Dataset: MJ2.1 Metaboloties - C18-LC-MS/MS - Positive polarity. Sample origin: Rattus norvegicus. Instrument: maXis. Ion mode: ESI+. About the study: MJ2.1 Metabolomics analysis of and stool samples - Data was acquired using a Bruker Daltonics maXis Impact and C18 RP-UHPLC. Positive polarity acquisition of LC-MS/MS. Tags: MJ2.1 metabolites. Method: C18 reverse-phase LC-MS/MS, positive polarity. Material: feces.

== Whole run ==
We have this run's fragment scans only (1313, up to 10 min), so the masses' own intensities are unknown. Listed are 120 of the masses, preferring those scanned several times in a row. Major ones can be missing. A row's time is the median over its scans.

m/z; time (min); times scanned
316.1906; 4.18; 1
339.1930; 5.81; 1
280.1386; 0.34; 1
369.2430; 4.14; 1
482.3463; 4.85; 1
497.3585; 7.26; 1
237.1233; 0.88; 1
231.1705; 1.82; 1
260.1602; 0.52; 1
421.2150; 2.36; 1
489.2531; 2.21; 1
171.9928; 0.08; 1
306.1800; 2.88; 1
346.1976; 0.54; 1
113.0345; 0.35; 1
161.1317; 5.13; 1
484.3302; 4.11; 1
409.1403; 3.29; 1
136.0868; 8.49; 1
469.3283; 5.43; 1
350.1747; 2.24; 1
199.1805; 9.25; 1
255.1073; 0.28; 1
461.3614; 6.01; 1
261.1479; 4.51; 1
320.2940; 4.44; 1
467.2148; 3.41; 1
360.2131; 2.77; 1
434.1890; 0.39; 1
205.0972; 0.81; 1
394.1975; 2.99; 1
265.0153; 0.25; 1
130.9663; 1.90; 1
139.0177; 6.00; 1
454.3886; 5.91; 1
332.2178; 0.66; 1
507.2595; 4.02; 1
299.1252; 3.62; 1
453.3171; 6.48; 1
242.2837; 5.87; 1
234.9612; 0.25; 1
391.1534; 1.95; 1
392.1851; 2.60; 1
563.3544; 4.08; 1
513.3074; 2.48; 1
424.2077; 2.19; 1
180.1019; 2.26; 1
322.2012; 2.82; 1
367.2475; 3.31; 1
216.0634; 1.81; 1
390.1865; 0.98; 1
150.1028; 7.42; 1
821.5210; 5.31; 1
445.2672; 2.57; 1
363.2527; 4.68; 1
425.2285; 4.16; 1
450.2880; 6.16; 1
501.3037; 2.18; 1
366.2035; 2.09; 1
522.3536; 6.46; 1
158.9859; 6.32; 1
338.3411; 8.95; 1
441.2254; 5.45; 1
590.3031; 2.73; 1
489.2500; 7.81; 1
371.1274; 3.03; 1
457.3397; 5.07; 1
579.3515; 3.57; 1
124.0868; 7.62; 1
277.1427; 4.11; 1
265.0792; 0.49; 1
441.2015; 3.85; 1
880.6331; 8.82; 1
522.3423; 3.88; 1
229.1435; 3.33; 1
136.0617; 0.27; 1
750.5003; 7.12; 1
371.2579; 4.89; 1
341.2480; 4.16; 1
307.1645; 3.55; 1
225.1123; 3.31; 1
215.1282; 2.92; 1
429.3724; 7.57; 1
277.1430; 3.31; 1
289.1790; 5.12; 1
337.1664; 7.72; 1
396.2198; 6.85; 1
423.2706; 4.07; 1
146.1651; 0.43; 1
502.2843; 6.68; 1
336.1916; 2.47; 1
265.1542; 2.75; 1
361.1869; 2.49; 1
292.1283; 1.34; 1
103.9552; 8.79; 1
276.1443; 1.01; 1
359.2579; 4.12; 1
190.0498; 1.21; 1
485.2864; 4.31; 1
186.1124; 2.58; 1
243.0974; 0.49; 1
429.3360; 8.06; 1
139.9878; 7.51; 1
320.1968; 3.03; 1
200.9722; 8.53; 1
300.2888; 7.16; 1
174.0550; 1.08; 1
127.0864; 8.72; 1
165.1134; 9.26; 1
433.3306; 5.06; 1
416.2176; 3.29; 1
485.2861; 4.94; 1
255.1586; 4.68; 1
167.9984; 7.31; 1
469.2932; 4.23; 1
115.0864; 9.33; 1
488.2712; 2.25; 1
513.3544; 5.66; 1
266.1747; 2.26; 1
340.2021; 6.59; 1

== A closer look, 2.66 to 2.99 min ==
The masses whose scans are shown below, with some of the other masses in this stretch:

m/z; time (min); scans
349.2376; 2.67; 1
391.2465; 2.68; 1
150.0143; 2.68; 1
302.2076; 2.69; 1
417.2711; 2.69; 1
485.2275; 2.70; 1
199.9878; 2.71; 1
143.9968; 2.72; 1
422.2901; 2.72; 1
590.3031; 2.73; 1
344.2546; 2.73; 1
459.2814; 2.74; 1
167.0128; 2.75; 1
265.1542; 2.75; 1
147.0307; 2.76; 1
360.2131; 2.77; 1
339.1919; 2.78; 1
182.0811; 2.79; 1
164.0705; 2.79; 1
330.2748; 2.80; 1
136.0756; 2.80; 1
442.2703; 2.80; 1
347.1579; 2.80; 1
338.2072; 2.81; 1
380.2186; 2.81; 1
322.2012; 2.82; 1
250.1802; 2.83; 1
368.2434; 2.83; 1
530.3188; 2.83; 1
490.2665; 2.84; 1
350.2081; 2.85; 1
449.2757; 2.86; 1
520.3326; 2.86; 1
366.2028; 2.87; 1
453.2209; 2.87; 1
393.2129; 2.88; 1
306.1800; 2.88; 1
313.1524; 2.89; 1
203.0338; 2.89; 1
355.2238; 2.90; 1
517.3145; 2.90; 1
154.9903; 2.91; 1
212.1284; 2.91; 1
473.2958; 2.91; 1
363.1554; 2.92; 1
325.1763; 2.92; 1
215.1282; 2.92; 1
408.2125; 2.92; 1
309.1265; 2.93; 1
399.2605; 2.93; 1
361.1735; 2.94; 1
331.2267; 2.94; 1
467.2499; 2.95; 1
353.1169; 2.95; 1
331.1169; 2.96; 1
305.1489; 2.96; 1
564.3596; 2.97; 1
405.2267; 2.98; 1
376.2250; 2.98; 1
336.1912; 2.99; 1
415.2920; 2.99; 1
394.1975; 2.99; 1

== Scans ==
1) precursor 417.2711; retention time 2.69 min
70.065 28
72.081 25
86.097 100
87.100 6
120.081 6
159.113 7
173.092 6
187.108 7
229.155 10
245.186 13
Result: Ion C19H37N4O6+, likely [M+H]+ of C19H36N4O6; structure open. Likely class: Polypeptides.
Ranked candidates for C19H36N4O6 [M+H]+:
- CCC(C)C(NC(=O)C(CC(C)C)NC(=O)C(NC(=O)C(C)N)C(C)O)C(=O)O (in silico) (7%)
- CCC(C)C(NC(=O)C(NC(=O)C(C)N)C(C)O)C(=O)NC(CC(C)C)C(=O)O (in silico) (4%)
- CCC(C)C(NC(=O)C(NC(=O)C(NC(=O)C(C)N)C(C)O)C(C)CC)C(=O)O (in silico) (3%)
- something else (86%)
Annotated peaks:
- 70.065 C4H8N+
- 72.081 C4H10N+
- 86.097 C5H12N+
- 120.081 C8H10N+
- 159.113 C7H15N2O2+
- 173.092 C7H13N2O3+
- 187.108 C8H15N2O3+
- 229.155 C11H21N2O3+
- 245.186 C12H25N2O3+

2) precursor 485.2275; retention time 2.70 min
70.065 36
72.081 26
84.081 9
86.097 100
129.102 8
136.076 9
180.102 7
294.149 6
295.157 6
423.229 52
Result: The ion is best explained as C26H33N2O7+.
Annotated peaks:
- 70.065 C4H8N+
- 72.081 C4H10N+
- 84.081 C5H10N+
- 86.097 C5H12N+
- 129.102 C6H13N2O+
- 136.076 C8H10NO+
- 180.102 C10H14NO2+
- 294.149 C19H20NO2+
- 423.229 C25H31N2O4+

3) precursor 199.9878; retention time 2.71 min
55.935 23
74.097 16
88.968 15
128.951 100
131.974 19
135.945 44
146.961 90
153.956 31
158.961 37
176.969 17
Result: Reads as inorganic or metal-containing ion.

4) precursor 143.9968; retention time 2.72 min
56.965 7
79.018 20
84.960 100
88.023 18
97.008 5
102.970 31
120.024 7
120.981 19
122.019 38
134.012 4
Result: Reads as inorganic or metal-containing ion. This scan alone may not settle the call.

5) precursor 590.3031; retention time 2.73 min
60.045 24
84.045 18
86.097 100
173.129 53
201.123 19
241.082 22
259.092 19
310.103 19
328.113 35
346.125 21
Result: Ion C25H44N5O11+, likely [M+H]+ of C25H43N5O11; structure open. Likely class: Polypeptides.
Annotated peaks:
- 60.045 C2H6NO+
- 84.045 C4H6NO+
- 86.097 C5H12N+
- 173.129 C8H17N2O2+
- 201.123 C9H17N2O3+
- 241.082 C10H13N2O5+
- 259.092 C10H15N2O6+
- 310.103 C13H16N3O6+
- 328.113 C13H18N3O7+
- 346.125 C13H20N3O8+

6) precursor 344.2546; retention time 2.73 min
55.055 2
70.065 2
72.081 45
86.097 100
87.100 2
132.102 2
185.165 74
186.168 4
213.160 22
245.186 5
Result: Ion C17H34N3O4+, likely [M+H]+ of C17H33N3O4; structure open. Likely class: Polypeptides.
Ranked candidates for C17H33N3O4 [M+H]+:
- Val-Ile-Ile, CCC(C)C(NC(=O)C(NC(=O)C(N)C(C)C)C(C)CC)C(=O)O (6%)
- Val-Ile-Leu, CCC(C)C(NC(=O)C(N)C(C)C)C(=O)NC(CC(C)C)C(=O)O (4%)
- Val-Leu-Ile, CCC(C)C(NC(=O)C(CC(C)C)NC(=O)C(N)C(C)C)C(=O)O (3%)
- something else (87%)
Annotated peaks:
- 72.081 C4H10N+
- 86.097 C5H12N+
- 185.165 C10H21N2O+
- 213.160 C11H21N2O2+
- 245.186 C12H25N2O3+

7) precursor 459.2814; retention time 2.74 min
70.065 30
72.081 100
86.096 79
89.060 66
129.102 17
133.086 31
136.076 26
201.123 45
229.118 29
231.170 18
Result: Ion C21H39N4O7+, likely [M+H]+ of C21H38N4O7; structure open.
Annotated peaks:
- 70.065 C4H8N+
- 72.081 C4H10N+
- 86.096 C5H12N+
- 89.060 C4H9O2+
- 129.102 C6H13N2O+
- 133.086 C6H13O3+
- 136.076 C8H10NO+
- 201.123 C9H17N2O3+
- 229.118 C10H17N2O4+
- 231.170 C11H23N2O3+

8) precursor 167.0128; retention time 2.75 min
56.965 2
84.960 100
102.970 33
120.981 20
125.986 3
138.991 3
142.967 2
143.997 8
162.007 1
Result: Reads as inorganic or metal-containing ion.

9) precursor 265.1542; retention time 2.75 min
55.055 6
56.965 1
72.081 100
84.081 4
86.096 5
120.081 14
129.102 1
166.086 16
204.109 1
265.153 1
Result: Likely Valylphenylalanine, CC(C)C(N)C(=O)NC(Cc1ccccc1)C(=O)O or a close isomer (C14H20N2O3, [M+H]+). Likely class: Carboxylic acids and derivatives.
Ranked candidates for C14H20N2O3 [M+H]+:
- Valylphenylalanine, CC(C)C(N)C(=O)NC(Cc1ccccc1)C(=O)O (38%)
- something else (62%)
Annotated peaks:
- 55.055 C4H7+
- 72.081 C4H10N+
- 86.096 C5H12N+
- 120.081 C8H10N+
- 166.086 C9H12NO2+
- 265.153 C14H21N2O3+ (precursor)

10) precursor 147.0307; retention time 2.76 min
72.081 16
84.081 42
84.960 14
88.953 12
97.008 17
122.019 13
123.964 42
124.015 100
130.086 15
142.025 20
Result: Unassigned.

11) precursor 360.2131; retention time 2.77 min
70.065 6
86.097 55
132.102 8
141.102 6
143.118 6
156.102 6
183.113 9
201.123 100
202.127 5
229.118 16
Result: Ion C16H30N3O6+, likely [M+H]+ of C16H29N3O6; structure open. Likely class: Polypeptides.
Ranked candidates for C16H29N3O6 [M+H]+:
- Asp-Ile-Ile, CCC(C)C(NC(=O)C(NC(=O)C(N)CC(=O)O)C(C)CC)C(=O)O (11%)
- Asp-Leu-Ile, CCC(C)C(NC(=O)C(CC(C)C)NC(=O)C(N)CC(=O)O)C(=O)O (8%)
- Asp-Leu-Leu, CC(C)CC(NC(=O)C(CC(C)C)NC(=O)C(N)CC(=O)O)C(=O)O (7%)
- Asp-Ile-Leu, CCC(C)C(NC(=O)C(N)CC(=O)O)C(=O)NC(CC(C)C)C(=O)O (7%)
- something else (67%)
Annotated peaks:
- 70.065 C4H8N+
- 86.097 C5H12N+
- 132.102 C6H14NO2+
- 141.102 C7H13N2O+
- 143.118 C7H15N2O+
- 156.102 C8H14NO2+
- 183.113 C9H15N2O2+
- 201.123 C9H17N2O3+
- 229.118 C10H17N2O4+

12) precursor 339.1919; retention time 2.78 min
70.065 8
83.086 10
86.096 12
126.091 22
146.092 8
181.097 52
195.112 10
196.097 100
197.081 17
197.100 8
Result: Best ion formula, uncertain: C17H27N2O5+. Another ion of the same compound would help confirm this.
Annotated peaks:
- 70.065 C4H8N+
- 83.086 C6H11+
- 86.096 C5H12N+
- 126.091 C7H12NO+
- 181.097 C9H13N2O2+
- 195.112 C10H15N2O2+
- 196.097 C10H14NO3+
- 197.081 C10H13O4+

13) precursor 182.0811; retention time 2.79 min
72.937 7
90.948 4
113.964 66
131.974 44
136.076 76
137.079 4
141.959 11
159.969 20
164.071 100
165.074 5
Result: Best ion formula, uncertain: C9H12NO3+.
Ranked candidates for C9H11NO3 [M+H]+:
- Tyrosine, NC(Cc1ccc(O)cc1)C(=O)O (12%)
- something else (88%)
Annotated peaks:
- 136.076 C8H10NO+
- 164.071 C9H10NO2+

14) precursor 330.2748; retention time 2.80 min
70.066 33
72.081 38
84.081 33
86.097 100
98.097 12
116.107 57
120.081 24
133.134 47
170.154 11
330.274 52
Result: Ion C17H36N3O3+, likely [M+H]+ of C17H35N3O3; structure open. Likely class: Carboxylic acids and derivatives.
Annotated peaks:
- 70.066 C4H8N+
- 72.081 C4H10N+
- 84.081 C5H10N+
- 86.097 C5H12N+
- 98.097 C6H12N+
- 116.107 C6H14NO+
- 120.081 C8H10N+
- 133.134 C6H17N2O+
- 170.154 C10H20NO+
- 330.274 C17H36N3O3+ (precursor)

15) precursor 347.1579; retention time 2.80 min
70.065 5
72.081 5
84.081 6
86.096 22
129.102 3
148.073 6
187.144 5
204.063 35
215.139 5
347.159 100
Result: Fragments with one fitting formula: 129.102 C6H13N2O+, 86.096 C5H12N+, 84.081 C5H10N+, 72.081 C4H10N+, 70.065 C4H8N+.

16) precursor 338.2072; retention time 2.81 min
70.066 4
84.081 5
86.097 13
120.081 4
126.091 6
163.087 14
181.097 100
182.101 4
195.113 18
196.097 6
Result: Best ion formula, uncertain: C17H28N3O4+. Another ion of the same compound would help confirm this.
Annotated peaks:
- 84.081 C5H10N+
- 86.097 C5H12N+
- 120.081 C8H10N+
- 126.091 C7H12NO+
- 163.087 C9H11N2O+
- 181.097 C9H13N2O2+
- 195.113 C10H15N2O2+
- 196.097 C10H14NO3+

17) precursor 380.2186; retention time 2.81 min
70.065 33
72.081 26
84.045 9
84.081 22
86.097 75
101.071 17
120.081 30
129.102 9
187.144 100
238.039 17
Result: [M+H]+ of C19H29N3O5; a weak lead is Thr-Ile-Phe, CCC(C)C(NC(=O)C(N)C(C)O)C(=O)NC(Cc1ccccc1)C(=O)O or something close to it. Likely class: Polypeptides.
Ranked candidates for C19H29N3O5 [M+H]+:
- Thr-Ile-Phe, CCC(C)C(NC(=O)C(N)C(C)O)C(=O)NC(Cc1ccccc1)C(=O)O (44%)
- Thr-Leu-Phe, CC(C)CC(NC(=O)C(N)C(C)O)C(=O)NC(Cc1ccccc1)C(=O)O (7%)
- something else (49%)
Annotated peaks:
- 70.065 C4H8N+
- 72.081 C4H10N+
- 84.045 C4H6NO+
- 84.081 C5H10N+
- 86.097 C5H12N+
- 101.071 C4H9N2O+
- 120.081 C8H10N+
- 129.102 C6H13N2O+
- 187.144 C9H19N2O2+

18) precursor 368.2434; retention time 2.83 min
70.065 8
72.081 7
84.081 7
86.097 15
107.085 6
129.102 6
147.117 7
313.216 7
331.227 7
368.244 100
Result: Best ion formula, uncertain: C20H34NO5+.
Annotated peaks:
- 70.065 C4H8N+
- 72.081 C4H10N+
- 84.081 C5H10N+
- 86.097 C5H12N+
- 107.085 C8H11+
- 147.117 C11H15+
- 368.244 C20H34NO5+ (precursor)

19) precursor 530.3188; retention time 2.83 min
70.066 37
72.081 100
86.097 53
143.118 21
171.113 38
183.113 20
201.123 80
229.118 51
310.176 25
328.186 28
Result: Ion C24H44N5O8+, likely [M+H]+ of C24H43N5O8; structure open. Likely class: Carboxylic acids and derivatives.
Annotated peaks:
- 70.066 C4H8N+
- 72.081 C4H10N+
- 86.097 C5H12N+
- 143.118 C7H15N2O+
- 171.113 C8H15N2O2+
- 183.113 C9H15N2O2+
- 201.123 C9H17N2O3+
- 229.118 C10H17N2O4+
- 310.176 C15H24N3O4+
- 328.186 C15H26N3O5+

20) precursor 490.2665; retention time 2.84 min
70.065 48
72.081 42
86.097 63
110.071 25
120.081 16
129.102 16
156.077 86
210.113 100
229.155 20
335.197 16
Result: Fragments with one fitting formula: 129.102 C6H13N2O+, 120.081 C8H10N+, 110.071 C5H8N3+, 86.097 C5H12N+, 72.081 C4H10N+, 70.065 C4H8N+.

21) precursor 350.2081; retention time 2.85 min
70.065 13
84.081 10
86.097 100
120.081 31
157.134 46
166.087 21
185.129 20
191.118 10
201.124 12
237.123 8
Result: Likely Ile-Ala-Phe, CCC(C)C(N)C(=O)NC(C)C(=O)NC(Cc1ccccc1)C(=O)O or a close isomer (C18H27N3O4, [M+H]+). Likely class: Polypeptides.
Annotated peaks:
- 70.065 C4H8N+
- 84.081 C5H10N+
- 86.097 C5H12N+
- 120.081 C8H10N+
- 157.134 C8H17N2O+
- 166.087 C9H12NO2+
- 185.129 C9H17N2O2+
- 191.118 C11H15N2O+
- 201.124 C9H17N2O3+
- 237.123 C12H17N2O3+

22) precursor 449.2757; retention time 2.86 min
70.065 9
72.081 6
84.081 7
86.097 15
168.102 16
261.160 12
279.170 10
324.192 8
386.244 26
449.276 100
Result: Best ion formula, uncertain: C23H37N4O5+. This scan alone may not settle the call.
Annotated peaks:
- 70.065 C4H8N+
- 72.081 C4H10N+
- 84.081 C5H10N+
- 86.097 C5H12N+
- 168.102 C9H14NO2+
- 261.160 C15H21N2O2+
- 279.170 C15H23N2O3+
- 324.192 C16H26N3O4+
- 386.244 C22H32N3O3+
- 449.276 C23H37N4O5+ (precursor)

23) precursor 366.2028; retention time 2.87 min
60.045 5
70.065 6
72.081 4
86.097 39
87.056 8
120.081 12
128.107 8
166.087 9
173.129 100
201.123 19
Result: [M+H]+ of C18H27N3O5; a weak lead is Ser-Leu-Phe, CC(C)CC(NC(=O)C(N)CO)C(=O)NC(Cc1ccccc1)C(=O)O or something close to it. Likely class: Polypeptides.
Ranked candidates for C18H27N3O5 [M+H]+:
- Ser-Leu-Phe, CC(C)CC(NC(=O)C(N)CO)C(=O)NC(Cc1ccccc1)C(=O)O (26%)
- Ser-Ile-Phe, CCC(C)C(NC(=O)C(N)CO)C(=O)NC(Cc1ccccc1)C(=O)O (7%)
- something else (67%)
Annotated peaks:
- 60.045 C2H6NO+
- 70.065 C4H8N+
- 86.097 C5H12N+
- 87.056 C3H7N2O+
- 120.081 C8H10N+
- 128.107 C7H14NO+
- 166.087 C9H12NO2+
- 173.129 C8H17N2O2+
- 201.123 C9H17N2O3+

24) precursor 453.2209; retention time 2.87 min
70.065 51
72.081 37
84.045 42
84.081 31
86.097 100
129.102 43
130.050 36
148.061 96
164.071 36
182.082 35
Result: Best ion formula, uncertain: C22H33N2O8+. This scan alone may not settle the call.
Annotated peaks:
- 70.065 C4H8N+
- 72.081 C4H10N+
- 84.045 C4H6NO+
- 84.081 C5H10N+
- 86.097 C5H12N+
- 129.102 C6H13N2O+
- 130.050 C5H8NO3+
- 148.061 C5H10NO4+
- 164.071 C9H10NO2+
- 182.082 C9H12NO3+

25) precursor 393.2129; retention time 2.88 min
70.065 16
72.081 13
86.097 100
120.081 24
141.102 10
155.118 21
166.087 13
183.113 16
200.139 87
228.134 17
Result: [M+H]+ of C19H28N4O5; a weak lead is Asn-Ile-Phe, CCC(C)C(NC(=O)C(N)CC(N)=O)C(=O)NC(Cc1ccccc1)C(=O)O or something close to it. Likely class: Polypeptides.
Ranked candidates for C19H28N4O5 [M+H]+:
- Asn-Ile-Phe, CCC(C)C(NC(=O)C(N)CC(N)=O)C(=O)NC(Cc1ccccc1)C(=O)O (9%)
- Asn-Leu-Phe, CC(C)CC(NC(=O)C(N)CC(N)=O)C(=O)NC(Cc1ccccc1)C(=O)O (8%)
- something else (83%)
Annotated peaks:
- 70.065 C4H8N+
- 72.081 C4H10N+
- 86.097 C5H12N+
- 120.081 C8H10N+
- 141.102 C7H13N2O+
- 155.118 C8H15N2O+
- 166.087 C9H12NO2+
- 183.113 C9H15N2O2+
- 200.139 C9H18N3O2+
- 228.134 C10H18N3O3+

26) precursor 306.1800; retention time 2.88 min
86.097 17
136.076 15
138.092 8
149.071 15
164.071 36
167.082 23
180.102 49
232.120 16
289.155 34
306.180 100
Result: The ion is C16H24N3O3+.
Annotated peaks:
- 86.097 C5H12N+
- 136.076 C8H10NO+
- 138.092 C8H12NO+
- 149.071 C8H9N2O+
- 164.071 C9H10NO2+
- 167.082 C8H11N2O2+
- 180.102 C10H14NO2+
- 232.120 C13H16N2O2+•
- 289.155 C16H21N2O3+
- 306.180 C16H24N3O3+ (precursor)

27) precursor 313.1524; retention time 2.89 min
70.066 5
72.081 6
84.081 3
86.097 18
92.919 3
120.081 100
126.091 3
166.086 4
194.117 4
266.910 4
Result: Phe-Phe, NC(Cc1ccccc1)C(=O)NC(Cc1ccccc1)C(=O)O or a close isomer (C18H20N2O3, [M+H]+). Likely class: Carboxylic acids and derivatives.
Annotated peaks:
- 70.066 C4H8N+
- 72.081 C4H10N+
- 86.097 C5H12N+
- 120.081 C8H10N+

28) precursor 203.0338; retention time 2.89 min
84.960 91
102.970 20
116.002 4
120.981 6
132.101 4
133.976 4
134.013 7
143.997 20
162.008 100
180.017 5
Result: Likely calcium adduct ion: CaC5H11N2O4+.

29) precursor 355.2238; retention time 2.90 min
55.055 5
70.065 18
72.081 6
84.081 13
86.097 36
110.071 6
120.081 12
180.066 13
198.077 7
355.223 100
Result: Fragments with one fitting formula: 120.081 C8H10N+, 110.071 C5H8N3+, 86.097 C5H12N+, 84.081 C5H10N+, 72.081 C4H10N+, 70.065 C4H8N+, 55.055 C4H7+.

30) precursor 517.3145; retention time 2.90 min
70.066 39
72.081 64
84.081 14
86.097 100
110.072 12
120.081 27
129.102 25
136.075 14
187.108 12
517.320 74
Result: Fragments with one fitting formula: 136.075 C8H10NO+, 129.102 C6H13N2O+, 120.081 C8H10N+, 86.097 C5H12N+, 84.081 C5H10N+, 72.081 C4H10N+, 70.066 C4H8N+.

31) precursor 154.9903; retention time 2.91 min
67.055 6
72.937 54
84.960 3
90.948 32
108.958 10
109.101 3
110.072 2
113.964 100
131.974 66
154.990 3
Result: Reads as inorganic or metal-containing ion.

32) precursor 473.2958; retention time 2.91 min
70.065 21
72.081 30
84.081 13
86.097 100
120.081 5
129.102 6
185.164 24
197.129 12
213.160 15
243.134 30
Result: Ion C22H41N4O7+, likely [M+H]+ of C22H40N4O7; structure open.
Annotated peaks:
- 70.065 C4H8N+
- 72.081 C4H10N+
- 84.081 C5H10N+
- 86.097 C5H12N+
- 120.081 C8H10N+
- 129.102 C6H13N2O+
- 185.164 C10H21N2O+
- 197.129 C10H17N2O2+
- 213.160 C11H21N2O2+
- 243.134 C11H19N2O4+

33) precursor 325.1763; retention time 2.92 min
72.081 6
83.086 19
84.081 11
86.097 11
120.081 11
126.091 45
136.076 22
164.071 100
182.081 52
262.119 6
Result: Ranked ion formulas (unconfirmed): C16H25N2O5+ 0.36. Fragments with one fitting formula: 136.076 C8H10NO+, 126.091 C7H12NO+, 120.081 C8H10N+, 86.097 C5H12N+, 84.081 C5H10N+, 83.086 C6H11+, 72.081 C4H10N+.

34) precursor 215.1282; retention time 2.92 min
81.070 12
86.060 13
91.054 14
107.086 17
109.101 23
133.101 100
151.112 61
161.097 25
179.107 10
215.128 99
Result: A weak lead: FA 11:2;O2, C11H18O4, [M+H]+.
Annotated peaks:
- 81.070 C6H9+
- 91.054 C7H7+
- 107.086 C8H11+
- 109.101 C8H13+
- 133.101 C10H13+
- 151.112 C10H15O+
- 161.097 C11H13O+
- 179.107 C11H15O2+
- 215.128 C11H19O4+ (precursor)

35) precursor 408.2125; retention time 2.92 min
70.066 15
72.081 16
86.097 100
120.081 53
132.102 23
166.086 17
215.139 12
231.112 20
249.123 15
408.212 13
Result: Ion C20H30N3O6+, likely [M+H]+ of C20H29N3O6; structure open. Likely class: Polypeptides.
Ranked candidates for C20H29N3O6 [M+H]+:
- Glu-Phe-Ile, CCC(C)C(NC(=O)C(Cc1ccccc1)NC(=O)C(N)CCC(=O)O)C(=O)O (10%)
- Glu-Ile-Phe, CCC(C)C(NC(=O)C(N)CCC(=O)O)C(=O)NC(Cc1ccccc1)C(=O)O (7%)
- something else (83%)
Annotated peaks:
- 70.066 C4H8N+
- 72.081 C4H10N+
- 86.097 C5H12N+
- 120.081 C8H10N+
- 132.102 C6H14NO2+
- 166.086 C9H12NO2+
- 215.139 C10H19N2O3+
- 231.112 C13H15N2O2+
- 249.123 C13H17N2O3+
- 408.212 C20H30N3O6+ (precursor)

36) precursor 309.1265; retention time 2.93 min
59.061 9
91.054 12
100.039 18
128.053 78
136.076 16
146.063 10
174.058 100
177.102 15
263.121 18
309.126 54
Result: The ion is C15H21N2O3S+. Likely class: Carboxylic acids and derivatives.
Annotated peaks:
- 59.061 C2H7N2+
- 91.054 C7H7+
- 100.039 C4H6NO2+
- 128.053 C6H10NS+
- 136.076 C8H10NO+
- 146.063 C6H12NOS+
- 174.058 C7H12NO2S+
- 177.102 C10H13N2O+
- 263.121 C14H19N2OS+
- 309.126 C15H21N2O3S+ (precursor)

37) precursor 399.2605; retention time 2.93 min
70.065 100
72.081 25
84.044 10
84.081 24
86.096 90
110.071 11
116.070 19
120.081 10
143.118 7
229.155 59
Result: Ion C19H35N4O5+, likely [M+H]+ of C19H34N4O5; structure open. Likely class: Polypeptides.
Ranked candidates for C19H34N4O5 [M+H]+:
- CCC(C)C(NC(=O)CN)C(=O)NC(C(=O)N1CCCC1C(=O)O)C(C)CC (in silico) (7%)
- CCC(C)C(NC(=O)CN)C(=O)NC(CC(C)C)C(=O)N1CCCC1C(=O)O (in silico) (6%)
- something else (87%)
Annotated peaks:
- 70.065 C4H8N+
- 72.081 C4H10N+
- 84.044 C4H6NO+
- 84.081 C5H10N+
- 86.096 C5H12N+
- 110.071 C5H8N3+
- 116.070 C5H10NO2+
- 120.081 C8H10N+
- 143.118 C7H15N2O+
- 229.155 C11H21N2O3+

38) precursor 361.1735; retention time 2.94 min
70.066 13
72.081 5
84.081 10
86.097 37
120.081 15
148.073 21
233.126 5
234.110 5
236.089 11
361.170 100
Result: Fragments with one fitting formula: 120.081 C8H10N+, 86.097 C5H12N+, 84.081 C5H10N+, 72.081 C4H10N+, 70.066 C4H8N+.

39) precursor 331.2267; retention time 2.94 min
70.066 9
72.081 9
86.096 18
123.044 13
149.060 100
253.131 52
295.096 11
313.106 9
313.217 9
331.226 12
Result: Fragments with one fitting formula: 123.044 C7H7O2+, 86.096 C5H12N+, 72.081 C4H10N+, 70.066 C4H8N+.

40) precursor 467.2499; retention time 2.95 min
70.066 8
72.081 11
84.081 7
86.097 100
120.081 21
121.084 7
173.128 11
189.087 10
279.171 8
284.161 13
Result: Best ion formula, uncertain: C22H35N4O7+.
Annotated peaks:
- 70.066 C4H8N+
- 72.081 C4H10N+
- 84.081 C5H10N+
- 86.097 C5H12N+
- 120.081 C8H10N+
- 173.128 C8H17N2O2+
- 189.087 C7H13N2O4+
- 279.171 C15H23N2O3+
- 284.161 C13H22N3O4+

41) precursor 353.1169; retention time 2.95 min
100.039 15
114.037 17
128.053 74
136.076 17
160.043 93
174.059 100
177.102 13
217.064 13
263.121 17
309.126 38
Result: [M+H]+ of C16H20N2O5S; best candidate, uncertain: Benzylpenicilloic acid, CC1(C)SC(C(NC(=O)Cc2ccccc2)C(=O)O)NC1C(=O)O. Likely class: Carboxylic acids and derivatives.
Ranked candidates for C16H20N2O5S [M+H]+:
- Benzylpenicilloic acid, CC1(C)SC(C(NC(=O)Cc2ccccc2)C(=O)O)NC1C(=O)O (70%)
- CC1(C)C(C(=O)O)N2C(=O)C(NC(=O)Cc3ccccc3)C2[SH]1O (7%)
- something else (23%)
Annotated peaks:
- 100.039 C4H6NO2+
- 114.037 C5H8NS+
- 128.053 C6H10NS+
- 136.076 C8H10NO+
- 160.043 C6H10NO2S+
- 174.059 C7H12NO2S+
- 177.102 C10H13N2O+
- 217.064 C8H13N2O3S+
- 263.121 C14H19N2OS+
- 309.126 C15H21N2O3S+

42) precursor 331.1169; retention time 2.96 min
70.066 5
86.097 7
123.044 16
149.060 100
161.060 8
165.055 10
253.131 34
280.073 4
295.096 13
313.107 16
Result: Ion C18H19O6+, likely [M+H]+ of C18H18O6; structure open. Likely class: Furanoid lignans.
Ranked candidates for C18H18O6 [M+H]+:
- 3,4-bis[(3,4-dihydroxyphenyl)methyl]oxolan-2-one, O=C1OCC(Cc2ccc(O)c(O)c2)C1Cc1ccc(O)c(O)c1 (13%)
- O=C1OCC(Cc2cc(O)cc(O)c2)C1Cc1cc(O)cc(O)c1 (in silico) (6%)
- something else (81%)
Annotated peaks:
- 123.044 C7H7O2+
- 149.060 C9H9O2+
- 161.060 C10H9O2+
- 165.055 C9H9O3+
- 295.096 C18H15O4+
- 313.107 C18H17O5+

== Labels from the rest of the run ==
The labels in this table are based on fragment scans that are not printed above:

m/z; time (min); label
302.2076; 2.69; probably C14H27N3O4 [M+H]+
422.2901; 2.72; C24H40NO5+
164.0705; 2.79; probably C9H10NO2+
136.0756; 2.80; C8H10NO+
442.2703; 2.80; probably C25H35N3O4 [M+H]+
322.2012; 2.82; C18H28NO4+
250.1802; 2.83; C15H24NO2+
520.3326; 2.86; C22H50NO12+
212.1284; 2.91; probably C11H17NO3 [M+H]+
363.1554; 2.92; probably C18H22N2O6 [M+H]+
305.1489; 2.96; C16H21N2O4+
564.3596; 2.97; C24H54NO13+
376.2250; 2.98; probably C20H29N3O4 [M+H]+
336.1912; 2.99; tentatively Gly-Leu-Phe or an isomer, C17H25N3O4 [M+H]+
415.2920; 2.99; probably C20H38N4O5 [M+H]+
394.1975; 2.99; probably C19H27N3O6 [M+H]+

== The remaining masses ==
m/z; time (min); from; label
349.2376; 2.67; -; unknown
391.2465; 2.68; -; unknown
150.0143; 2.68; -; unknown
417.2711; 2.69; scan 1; probably C19H36N4O6 [M+H]+
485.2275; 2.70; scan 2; C26H33N2O7+
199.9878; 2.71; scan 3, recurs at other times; probably an inorganic or metal-containing ion (perhaps background, or a peak's tail)
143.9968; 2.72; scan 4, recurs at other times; probably an inorganic or metal-containing ion (perhaps background, or a peak's tail)
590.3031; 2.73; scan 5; probably C25H43N5O11 [M+H]+
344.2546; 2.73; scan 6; probably C17H33N3O4 [M+H]+
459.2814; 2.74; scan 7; probably C21H38N4O7 [M+H]+
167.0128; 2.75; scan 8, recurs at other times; probably an inorganic or metal-containing ion (perhaps background, or a peak's tail)
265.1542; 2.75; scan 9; likely Valylphenylalanine or an isomer, C14H20N2O3 [M+H]+
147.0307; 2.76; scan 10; unknown
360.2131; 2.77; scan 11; probably C16H29N3O6 [M+H]+
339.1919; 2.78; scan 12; tentatively C17H27N2O5+
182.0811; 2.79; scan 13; tentatively C9H12NO3+
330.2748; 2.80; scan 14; probably C17H35N3O3 [M+H]+
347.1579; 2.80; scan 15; unknown
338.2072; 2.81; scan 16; tentatively C17H28N3O4+
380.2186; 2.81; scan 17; tentatively Thr-Ile-Phe or an isomer, C19H29N3O5 [M+H]+
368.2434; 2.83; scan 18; tentatively C20H34NO5+
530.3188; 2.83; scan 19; probably C24H43N5O8 [M+H]+
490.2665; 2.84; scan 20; unknown
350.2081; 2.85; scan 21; likely Ile-Ala-Phe or an isomer, C18H27N3O4 [M+H]+
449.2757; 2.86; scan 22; tentatively C23H37N4O5+
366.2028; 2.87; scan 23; tentatively Ser-Leu-Phe or an isomer, C18H27N3O5 [M+H]+
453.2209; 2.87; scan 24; tentatively C22H33N2O8+
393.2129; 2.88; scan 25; tentatively Asn-Ile-Phe or an isomer, C19H28N4O5 [M+H]+
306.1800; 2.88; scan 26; C16H24N3O3+
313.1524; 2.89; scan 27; Phe-Phe or an isomer, C18H20N2O3 [M+H]+
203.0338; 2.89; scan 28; probably a calcium adduct ion
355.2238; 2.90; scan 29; unknown
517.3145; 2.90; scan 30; unknown
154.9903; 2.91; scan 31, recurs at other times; probably an inorganic or metal-containing ion (perhaps background, or a peak's tail)
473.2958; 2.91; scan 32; probably C22H40N4O7 [M+H]+
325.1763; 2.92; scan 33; unknown
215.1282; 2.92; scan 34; tentatively FA 11:2;O2, C11H18O4 [M+H]+
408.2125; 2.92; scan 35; probably C20H29N3O6 [M+H]+
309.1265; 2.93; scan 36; C15H21N2O3S+
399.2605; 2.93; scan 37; probably C19H34N4O5 [M+H]+
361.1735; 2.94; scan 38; unknown
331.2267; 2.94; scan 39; unknown
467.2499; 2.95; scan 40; tentatively C22H35N4O7+
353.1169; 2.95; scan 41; tentatively Benzylpenicilloic acid, C16H20N2O5S [M+H]+
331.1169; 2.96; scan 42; probably C18H18O6 [M+H]+
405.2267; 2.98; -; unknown